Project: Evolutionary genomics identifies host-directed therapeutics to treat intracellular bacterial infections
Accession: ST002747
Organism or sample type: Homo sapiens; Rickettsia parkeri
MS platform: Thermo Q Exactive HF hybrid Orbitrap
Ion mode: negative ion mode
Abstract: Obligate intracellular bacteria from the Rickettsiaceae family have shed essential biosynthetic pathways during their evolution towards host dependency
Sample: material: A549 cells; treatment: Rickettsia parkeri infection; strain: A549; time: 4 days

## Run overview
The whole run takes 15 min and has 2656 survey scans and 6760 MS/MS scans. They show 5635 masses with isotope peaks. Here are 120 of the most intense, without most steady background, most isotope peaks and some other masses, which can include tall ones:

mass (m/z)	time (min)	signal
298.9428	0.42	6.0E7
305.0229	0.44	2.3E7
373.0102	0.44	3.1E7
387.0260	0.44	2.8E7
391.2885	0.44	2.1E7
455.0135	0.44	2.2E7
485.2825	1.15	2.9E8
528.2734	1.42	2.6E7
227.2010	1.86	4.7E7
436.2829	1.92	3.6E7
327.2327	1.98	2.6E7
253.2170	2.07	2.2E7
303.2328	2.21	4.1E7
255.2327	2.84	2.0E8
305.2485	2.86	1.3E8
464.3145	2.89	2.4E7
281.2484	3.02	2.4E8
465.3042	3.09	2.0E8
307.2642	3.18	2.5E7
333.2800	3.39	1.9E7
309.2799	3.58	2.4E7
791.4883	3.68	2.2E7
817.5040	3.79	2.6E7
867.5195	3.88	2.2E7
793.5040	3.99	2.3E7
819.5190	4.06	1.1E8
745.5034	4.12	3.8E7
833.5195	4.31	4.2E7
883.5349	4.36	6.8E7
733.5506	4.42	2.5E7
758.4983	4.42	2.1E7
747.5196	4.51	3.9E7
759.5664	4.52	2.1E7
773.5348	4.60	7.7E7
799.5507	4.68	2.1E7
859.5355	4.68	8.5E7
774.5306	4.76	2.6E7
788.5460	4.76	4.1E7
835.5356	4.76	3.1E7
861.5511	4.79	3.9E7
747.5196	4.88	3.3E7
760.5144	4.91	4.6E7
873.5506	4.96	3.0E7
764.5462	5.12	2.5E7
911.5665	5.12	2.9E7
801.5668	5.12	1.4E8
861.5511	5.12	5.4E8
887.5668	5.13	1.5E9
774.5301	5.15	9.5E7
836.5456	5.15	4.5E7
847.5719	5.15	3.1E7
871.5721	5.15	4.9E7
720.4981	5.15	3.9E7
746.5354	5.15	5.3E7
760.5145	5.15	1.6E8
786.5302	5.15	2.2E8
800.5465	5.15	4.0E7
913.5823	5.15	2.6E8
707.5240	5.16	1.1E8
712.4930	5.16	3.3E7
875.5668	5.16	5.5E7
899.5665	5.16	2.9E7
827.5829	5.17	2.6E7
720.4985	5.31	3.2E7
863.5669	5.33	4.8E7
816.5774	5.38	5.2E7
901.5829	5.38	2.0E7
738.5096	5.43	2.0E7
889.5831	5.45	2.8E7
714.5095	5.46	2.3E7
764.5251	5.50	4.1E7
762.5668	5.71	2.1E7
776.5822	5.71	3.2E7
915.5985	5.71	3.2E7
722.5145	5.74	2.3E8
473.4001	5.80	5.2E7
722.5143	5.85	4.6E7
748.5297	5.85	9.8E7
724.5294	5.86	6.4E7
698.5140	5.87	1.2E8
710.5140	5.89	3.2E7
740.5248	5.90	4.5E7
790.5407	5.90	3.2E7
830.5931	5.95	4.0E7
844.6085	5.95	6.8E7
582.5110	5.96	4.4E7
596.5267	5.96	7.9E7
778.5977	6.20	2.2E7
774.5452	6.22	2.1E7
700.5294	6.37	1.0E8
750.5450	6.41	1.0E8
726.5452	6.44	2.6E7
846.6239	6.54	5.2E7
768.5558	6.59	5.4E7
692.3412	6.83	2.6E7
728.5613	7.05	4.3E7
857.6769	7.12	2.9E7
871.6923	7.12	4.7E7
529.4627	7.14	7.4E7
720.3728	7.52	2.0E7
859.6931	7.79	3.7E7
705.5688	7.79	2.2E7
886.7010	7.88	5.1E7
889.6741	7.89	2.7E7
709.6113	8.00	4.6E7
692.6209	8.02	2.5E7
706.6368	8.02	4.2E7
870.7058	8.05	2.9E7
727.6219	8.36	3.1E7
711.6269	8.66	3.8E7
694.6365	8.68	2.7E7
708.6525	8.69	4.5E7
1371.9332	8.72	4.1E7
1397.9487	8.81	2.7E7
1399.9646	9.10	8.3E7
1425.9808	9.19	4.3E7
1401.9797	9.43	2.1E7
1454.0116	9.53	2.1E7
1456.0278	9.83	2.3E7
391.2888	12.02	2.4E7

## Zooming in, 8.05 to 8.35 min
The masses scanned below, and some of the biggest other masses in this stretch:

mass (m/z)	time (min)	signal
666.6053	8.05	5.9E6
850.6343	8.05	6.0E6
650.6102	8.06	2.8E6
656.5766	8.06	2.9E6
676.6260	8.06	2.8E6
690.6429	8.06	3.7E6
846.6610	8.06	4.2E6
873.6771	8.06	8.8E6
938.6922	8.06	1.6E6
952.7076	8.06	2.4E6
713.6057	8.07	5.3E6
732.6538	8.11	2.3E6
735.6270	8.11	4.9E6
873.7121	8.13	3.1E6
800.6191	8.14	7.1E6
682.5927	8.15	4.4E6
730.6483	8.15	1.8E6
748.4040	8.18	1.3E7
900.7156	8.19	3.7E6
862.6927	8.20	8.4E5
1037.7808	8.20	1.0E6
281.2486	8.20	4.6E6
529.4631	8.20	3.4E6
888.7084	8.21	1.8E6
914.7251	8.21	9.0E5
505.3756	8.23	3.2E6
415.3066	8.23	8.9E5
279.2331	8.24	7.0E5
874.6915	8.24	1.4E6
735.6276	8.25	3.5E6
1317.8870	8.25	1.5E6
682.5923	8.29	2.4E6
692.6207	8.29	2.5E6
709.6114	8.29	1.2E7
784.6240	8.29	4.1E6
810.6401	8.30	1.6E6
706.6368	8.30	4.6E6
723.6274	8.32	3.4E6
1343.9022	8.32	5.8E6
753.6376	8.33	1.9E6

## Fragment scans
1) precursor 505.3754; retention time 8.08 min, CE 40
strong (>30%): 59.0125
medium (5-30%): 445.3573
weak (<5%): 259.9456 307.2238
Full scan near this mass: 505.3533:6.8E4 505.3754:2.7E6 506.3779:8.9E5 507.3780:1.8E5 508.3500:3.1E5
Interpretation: Ion formula probably C27H53O8-. A better scan would help confirm this.

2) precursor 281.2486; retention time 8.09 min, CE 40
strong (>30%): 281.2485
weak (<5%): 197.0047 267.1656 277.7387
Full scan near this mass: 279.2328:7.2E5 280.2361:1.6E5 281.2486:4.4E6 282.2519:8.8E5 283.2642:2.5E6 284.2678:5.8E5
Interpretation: Ion formula probably C18H33O2-. Possibly formed in the source.

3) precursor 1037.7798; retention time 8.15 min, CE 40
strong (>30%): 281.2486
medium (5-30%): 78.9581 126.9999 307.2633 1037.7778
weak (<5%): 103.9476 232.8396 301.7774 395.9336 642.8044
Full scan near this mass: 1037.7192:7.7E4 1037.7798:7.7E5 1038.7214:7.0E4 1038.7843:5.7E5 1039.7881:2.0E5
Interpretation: Ion formula probably C60H110O11P-. A better scan would help confirm this. (p = 0.70).
Peak assignments: 78.9581 = O3P-; 281.2486 = C18H33O2-; 307.2633 = C20H35O2-; 1037.7778 = C60H110O11P- (precursor)
Candidates for C60H111O11P [M-H]-, with the chance of each: CCCCCCCCC=CCCCCCCCC(=O)OCC(O)COP(=O)(O)OCC(COC(=O)CCCCCCCC=CCCCCCCCC)OC(=O)CCCCCCCC=CCCCCCCCC (27%); not listed (73%)

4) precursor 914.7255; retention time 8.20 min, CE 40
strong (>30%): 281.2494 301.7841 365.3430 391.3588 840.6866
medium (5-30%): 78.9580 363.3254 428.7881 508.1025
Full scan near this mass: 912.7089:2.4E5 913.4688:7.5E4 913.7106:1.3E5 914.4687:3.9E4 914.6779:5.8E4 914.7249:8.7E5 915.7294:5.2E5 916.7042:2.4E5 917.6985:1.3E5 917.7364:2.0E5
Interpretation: Likely formula C50H98NO7P ([M+CH3COO]-, ion C52H101NO9P-). (p = 0.96). Likely class: Glycerophospholipids.
Peak assignments: 78.9580 = O3P-; 363.3254 = C24H43O2-; 365.3430 = C24H45O2-; 840.6866 = C49H95NO7P- (loss of C3H6O2)

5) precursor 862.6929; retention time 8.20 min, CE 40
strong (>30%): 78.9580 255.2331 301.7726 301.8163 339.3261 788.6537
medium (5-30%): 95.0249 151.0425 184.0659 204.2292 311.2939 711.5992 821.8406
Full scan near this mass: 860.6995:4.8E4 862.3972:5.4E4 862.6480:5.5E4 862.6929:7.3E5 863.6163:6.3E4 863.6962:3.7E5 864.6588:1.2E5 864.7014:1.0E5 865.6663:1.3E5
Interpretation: Likely formula C46H94NO7P ([M+CH3COO]-, ion C48H97NO9P-). (p = 0.93). Likely class: Glycerophospholipids.
Peak assignments: 78.9580 = O3P-; 255.2331 = C16H31O2-; 339.3261 = C22H43O2-; 788.6537 = C45H91NO7P- (loss of C3H6O2)

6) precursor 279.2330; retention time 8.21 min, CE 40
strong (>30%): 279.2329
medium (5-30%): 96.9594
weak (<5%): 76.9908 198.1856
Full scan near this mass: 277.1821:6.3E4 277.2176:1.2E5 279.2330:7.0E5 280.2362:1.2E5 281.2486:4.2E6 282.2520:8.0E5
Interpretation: Ion formula probably C18H31O2-. Possibly formed in the source.

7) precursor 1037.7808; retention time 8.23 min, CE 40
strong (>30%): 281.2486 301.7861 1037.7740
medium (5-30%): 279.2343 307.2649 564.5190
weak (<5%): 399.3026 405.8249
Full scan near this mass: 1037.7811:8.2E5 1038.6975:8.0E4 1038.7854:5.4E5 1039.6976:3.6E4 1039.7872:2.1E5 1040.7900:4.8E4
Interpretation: Likely formula C60H111O11P ([M-H]-, ion C60H110O11P-). (p = 0.92). Likely class: Glycerophospholipids.
Peak assignments: 281.2486 = C18H33O2-; 399.3026 = C23H44O3P-; 1037.7740 = C60H110O11P- (precursor)
Candidates for C60H111O11P [M-H]-, with the chance of each: CCCCCC=CCC=CCCCCCCCCCC(=O)OCC(COP(=O)(O)OCC(CO)OC(=O)CCCCCCCCCCCCCCC)OC(=O)CCCCCCCC=CCCCCCCCC (13%); CCCCCC=CCC=CCCCCCCCCCC(=O)OC(COC(=O)CCCCCCCC=CCCCCCCCC)COP(=O)(O)OCC(CO)OC(=O)CCCCCCCCCCCCCCC (12%); CCCCCCCCC=CCCCCCCCC(=O)OCC(COP(=O)(O)OCC(CO)OC(=O)CCCCCCCC=CCCCCCCCC)OC(=O)CCCCCCCC=CCCCCCCCC (7%); CCCCCC=CCC=CCCCCCCCCCC(=O)OC(COC(=O)CCCCCCCCCCCCCCC)COP(=O)(O)OCC(CO)OC(=O)CCCCCCCC=CCCCCCCCC (6%); CCCCCC=CCC=CCCCCCCCCCC(=O)OC(COC(=O)CCCCCCCCCC=CCCCCCCCC)COP(=O)(O)OCC(CO)OC(=O)CCCCCCCCCCCCC (5%); not listed (57%)

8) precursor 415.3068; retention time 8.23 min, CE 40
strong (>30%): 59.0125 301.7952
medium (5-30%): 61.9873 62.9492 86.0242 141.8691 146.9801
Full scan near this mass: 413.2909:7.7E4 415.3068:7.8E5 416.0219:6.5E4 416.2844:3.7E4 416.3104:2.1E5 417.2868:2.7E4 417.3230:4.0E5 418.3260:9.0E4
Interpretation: Ion formula probably C23H43O6-. A better scan would help confirm this.

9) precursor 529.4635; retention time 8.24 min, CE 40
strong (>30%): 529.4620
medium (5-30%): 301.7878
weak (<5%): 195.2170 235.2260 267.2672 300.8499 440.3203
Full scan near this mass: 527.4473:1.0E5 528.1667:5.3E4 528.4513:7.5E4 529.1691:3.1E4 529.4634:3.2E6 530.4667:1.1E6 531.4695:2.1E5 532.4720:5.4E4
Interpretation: Ion formula probably C35H61O3-. A better scan would help confirm this.

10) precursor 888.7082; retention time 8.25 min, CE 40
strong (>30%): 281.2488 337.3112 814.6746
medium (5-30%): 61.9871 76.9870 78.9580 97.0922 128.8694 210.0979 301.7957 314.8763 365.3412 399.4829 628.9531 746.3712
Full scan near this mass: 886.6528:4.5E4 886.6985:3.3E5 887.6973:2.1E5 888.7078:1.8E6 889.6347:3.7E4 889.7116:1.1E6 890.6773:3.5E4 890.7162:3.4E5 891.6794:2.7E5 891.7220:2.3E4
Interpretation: Ion formula C50H99NO9P-; adduct and structure open. (p = 0.97). Likely class: Glycerophospholipids.
Peak assignments: 78.9580 = O3P-; 210.0979 = C7H16NO6-; 281.2488 = C18H33O2-; 337.3112 = C22H41O2-; 365.3412 = C24H45O2-

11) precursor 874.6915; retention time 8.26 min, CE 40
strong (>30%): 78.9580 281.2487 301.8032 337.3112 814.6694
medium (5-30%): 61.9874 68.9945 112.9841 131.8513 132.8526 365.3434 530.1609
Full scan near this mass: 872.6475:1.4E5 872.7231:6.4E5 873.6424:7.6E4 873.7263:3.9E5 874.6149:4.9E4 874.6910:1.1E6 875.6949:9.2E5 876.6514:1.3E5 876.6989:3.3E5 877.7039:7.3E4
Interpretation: Ion formula C49H97NO9P-; adduct and structure open. (p = 0.94). Likely class: Glycerophospholipids.
Peak assignments: 78.9580 = O3P-; 281.2487 = C18H33O2-; 337.3112 = C22H41O2-; 814.6694 = C47H93NO7P- (loss of C2H4O2)

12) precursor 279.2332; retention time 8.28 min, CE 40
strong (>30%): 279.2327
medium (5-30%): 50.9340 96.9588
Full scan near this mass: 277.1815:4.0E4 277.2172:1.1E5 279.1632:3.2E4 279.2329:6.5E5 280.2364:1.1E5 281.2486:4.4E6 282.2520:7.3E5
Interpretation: Ion formula probably C18H31O2-. A better scan would help confirm this.

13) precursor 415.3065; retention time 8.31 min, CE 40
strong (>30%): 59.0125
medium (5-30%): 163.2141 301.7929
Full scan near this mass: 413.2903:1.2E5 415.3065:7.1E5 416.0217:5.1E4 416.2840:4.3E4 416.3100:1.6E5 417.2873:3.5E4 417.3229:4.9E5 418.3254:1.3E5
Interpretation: Ion formula probably C23H43O6-.

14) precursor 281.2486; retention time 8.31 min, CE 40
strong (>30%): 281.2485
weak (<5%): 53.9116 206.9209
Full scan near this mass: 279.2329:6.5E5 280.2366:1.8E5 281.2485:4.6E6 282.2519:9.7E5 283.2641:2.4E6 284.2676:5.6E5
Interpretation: Ion formula probably C18H33O2-. A better scan would help confirm this.

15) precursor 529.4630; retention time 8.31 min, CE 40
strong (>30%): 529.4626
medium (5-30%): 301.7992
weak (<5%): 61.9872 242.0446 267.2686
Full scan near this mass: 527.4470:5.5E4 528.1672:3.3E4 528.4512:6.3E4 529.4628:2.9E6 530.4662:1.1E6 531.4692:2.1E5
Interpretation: Ion formula probably C35H61O3-.

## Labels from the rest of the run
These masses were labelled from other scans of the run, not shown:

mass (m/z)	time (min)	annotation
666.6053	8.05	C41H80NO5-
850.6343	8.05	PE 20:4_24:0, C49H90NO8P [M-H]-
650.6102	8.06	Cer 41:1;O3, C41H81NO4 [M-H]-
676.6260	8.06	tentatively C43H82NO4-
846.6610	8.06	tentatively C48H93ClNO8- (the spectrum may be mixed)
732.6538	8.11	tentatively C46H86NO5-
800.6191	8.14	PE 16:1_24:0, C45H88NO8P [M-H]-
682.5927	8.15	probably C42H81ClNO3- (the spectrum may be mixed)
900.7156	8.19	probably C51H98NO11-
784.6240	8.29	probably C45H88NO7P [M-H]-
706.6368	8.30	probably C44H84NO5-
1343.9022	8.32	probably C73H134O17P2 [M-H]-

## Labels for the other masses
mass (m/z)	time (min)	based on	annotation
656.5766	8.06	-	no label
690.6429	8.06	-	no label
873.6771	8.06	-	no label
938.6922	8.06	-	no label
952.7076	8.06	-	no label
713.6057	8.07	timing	probably [M+NO3]- of the molecule that gives 650.6102 (Cer 41:1;O3)
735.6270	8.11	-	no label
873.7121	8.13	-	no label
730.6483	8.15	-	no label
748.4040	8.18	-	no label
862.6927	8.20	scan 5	probably C46H94NO7P [M+CH3COO]-
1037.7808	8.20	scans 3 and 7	probably C60H111O11P [M-H]-
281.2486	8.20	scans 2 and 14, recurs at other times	tentatively C18H33O2- (perhaps background, or a peak's tail)
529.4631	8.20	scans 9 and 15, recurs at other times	tentatively C35H61O3- (perhaps background, or a peak's tail)
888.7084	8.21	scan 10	C50H99NO9P-
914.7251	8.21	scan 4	probably C50H98NO7P [M+CH3COO]-
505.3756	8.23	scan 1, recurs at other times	tentatively C27H53O8- (perhaps background, or a peak's tail)
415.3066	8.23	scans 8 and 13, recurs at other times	tentatively C23H43O6- (perhaps background, or a peak's tail)
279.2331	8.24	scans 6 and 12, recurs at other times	tentatively C18H31O2- (perhaps background, or a peak's tail)
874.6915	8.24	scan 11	C49H97NO9P-
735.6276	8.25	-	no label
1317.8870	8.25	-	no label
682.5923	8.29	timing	probably [M+Cl]- of the molecule that gives 706.6368 (C42H81NO3)
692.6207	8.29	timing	probably [M+HCOO]- of the molecule that gives 706.6368 (C42H81NO3)
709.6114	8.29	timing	probably [M+NO3]- of the molecule that gives 706.6368 (C42H81NO3)
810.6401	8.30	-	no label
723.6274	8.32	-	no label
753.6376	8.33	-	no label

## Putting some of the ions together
- At 8.06 min, 2 masses probably come from one molecule, Cer 41:1;O3 (C41H81NO4): 650.6102 [M-H]- and 713.6057 [M+NO3]-.
- At 8.30 min, 4 masses probably come from one molecule, C42H81NO3: 706.6368 [M+CH3COO]-, 692.6207 [M+HCOO]-, 682.5923 [M+Cl]- and 709.6114 [M+NO3]-.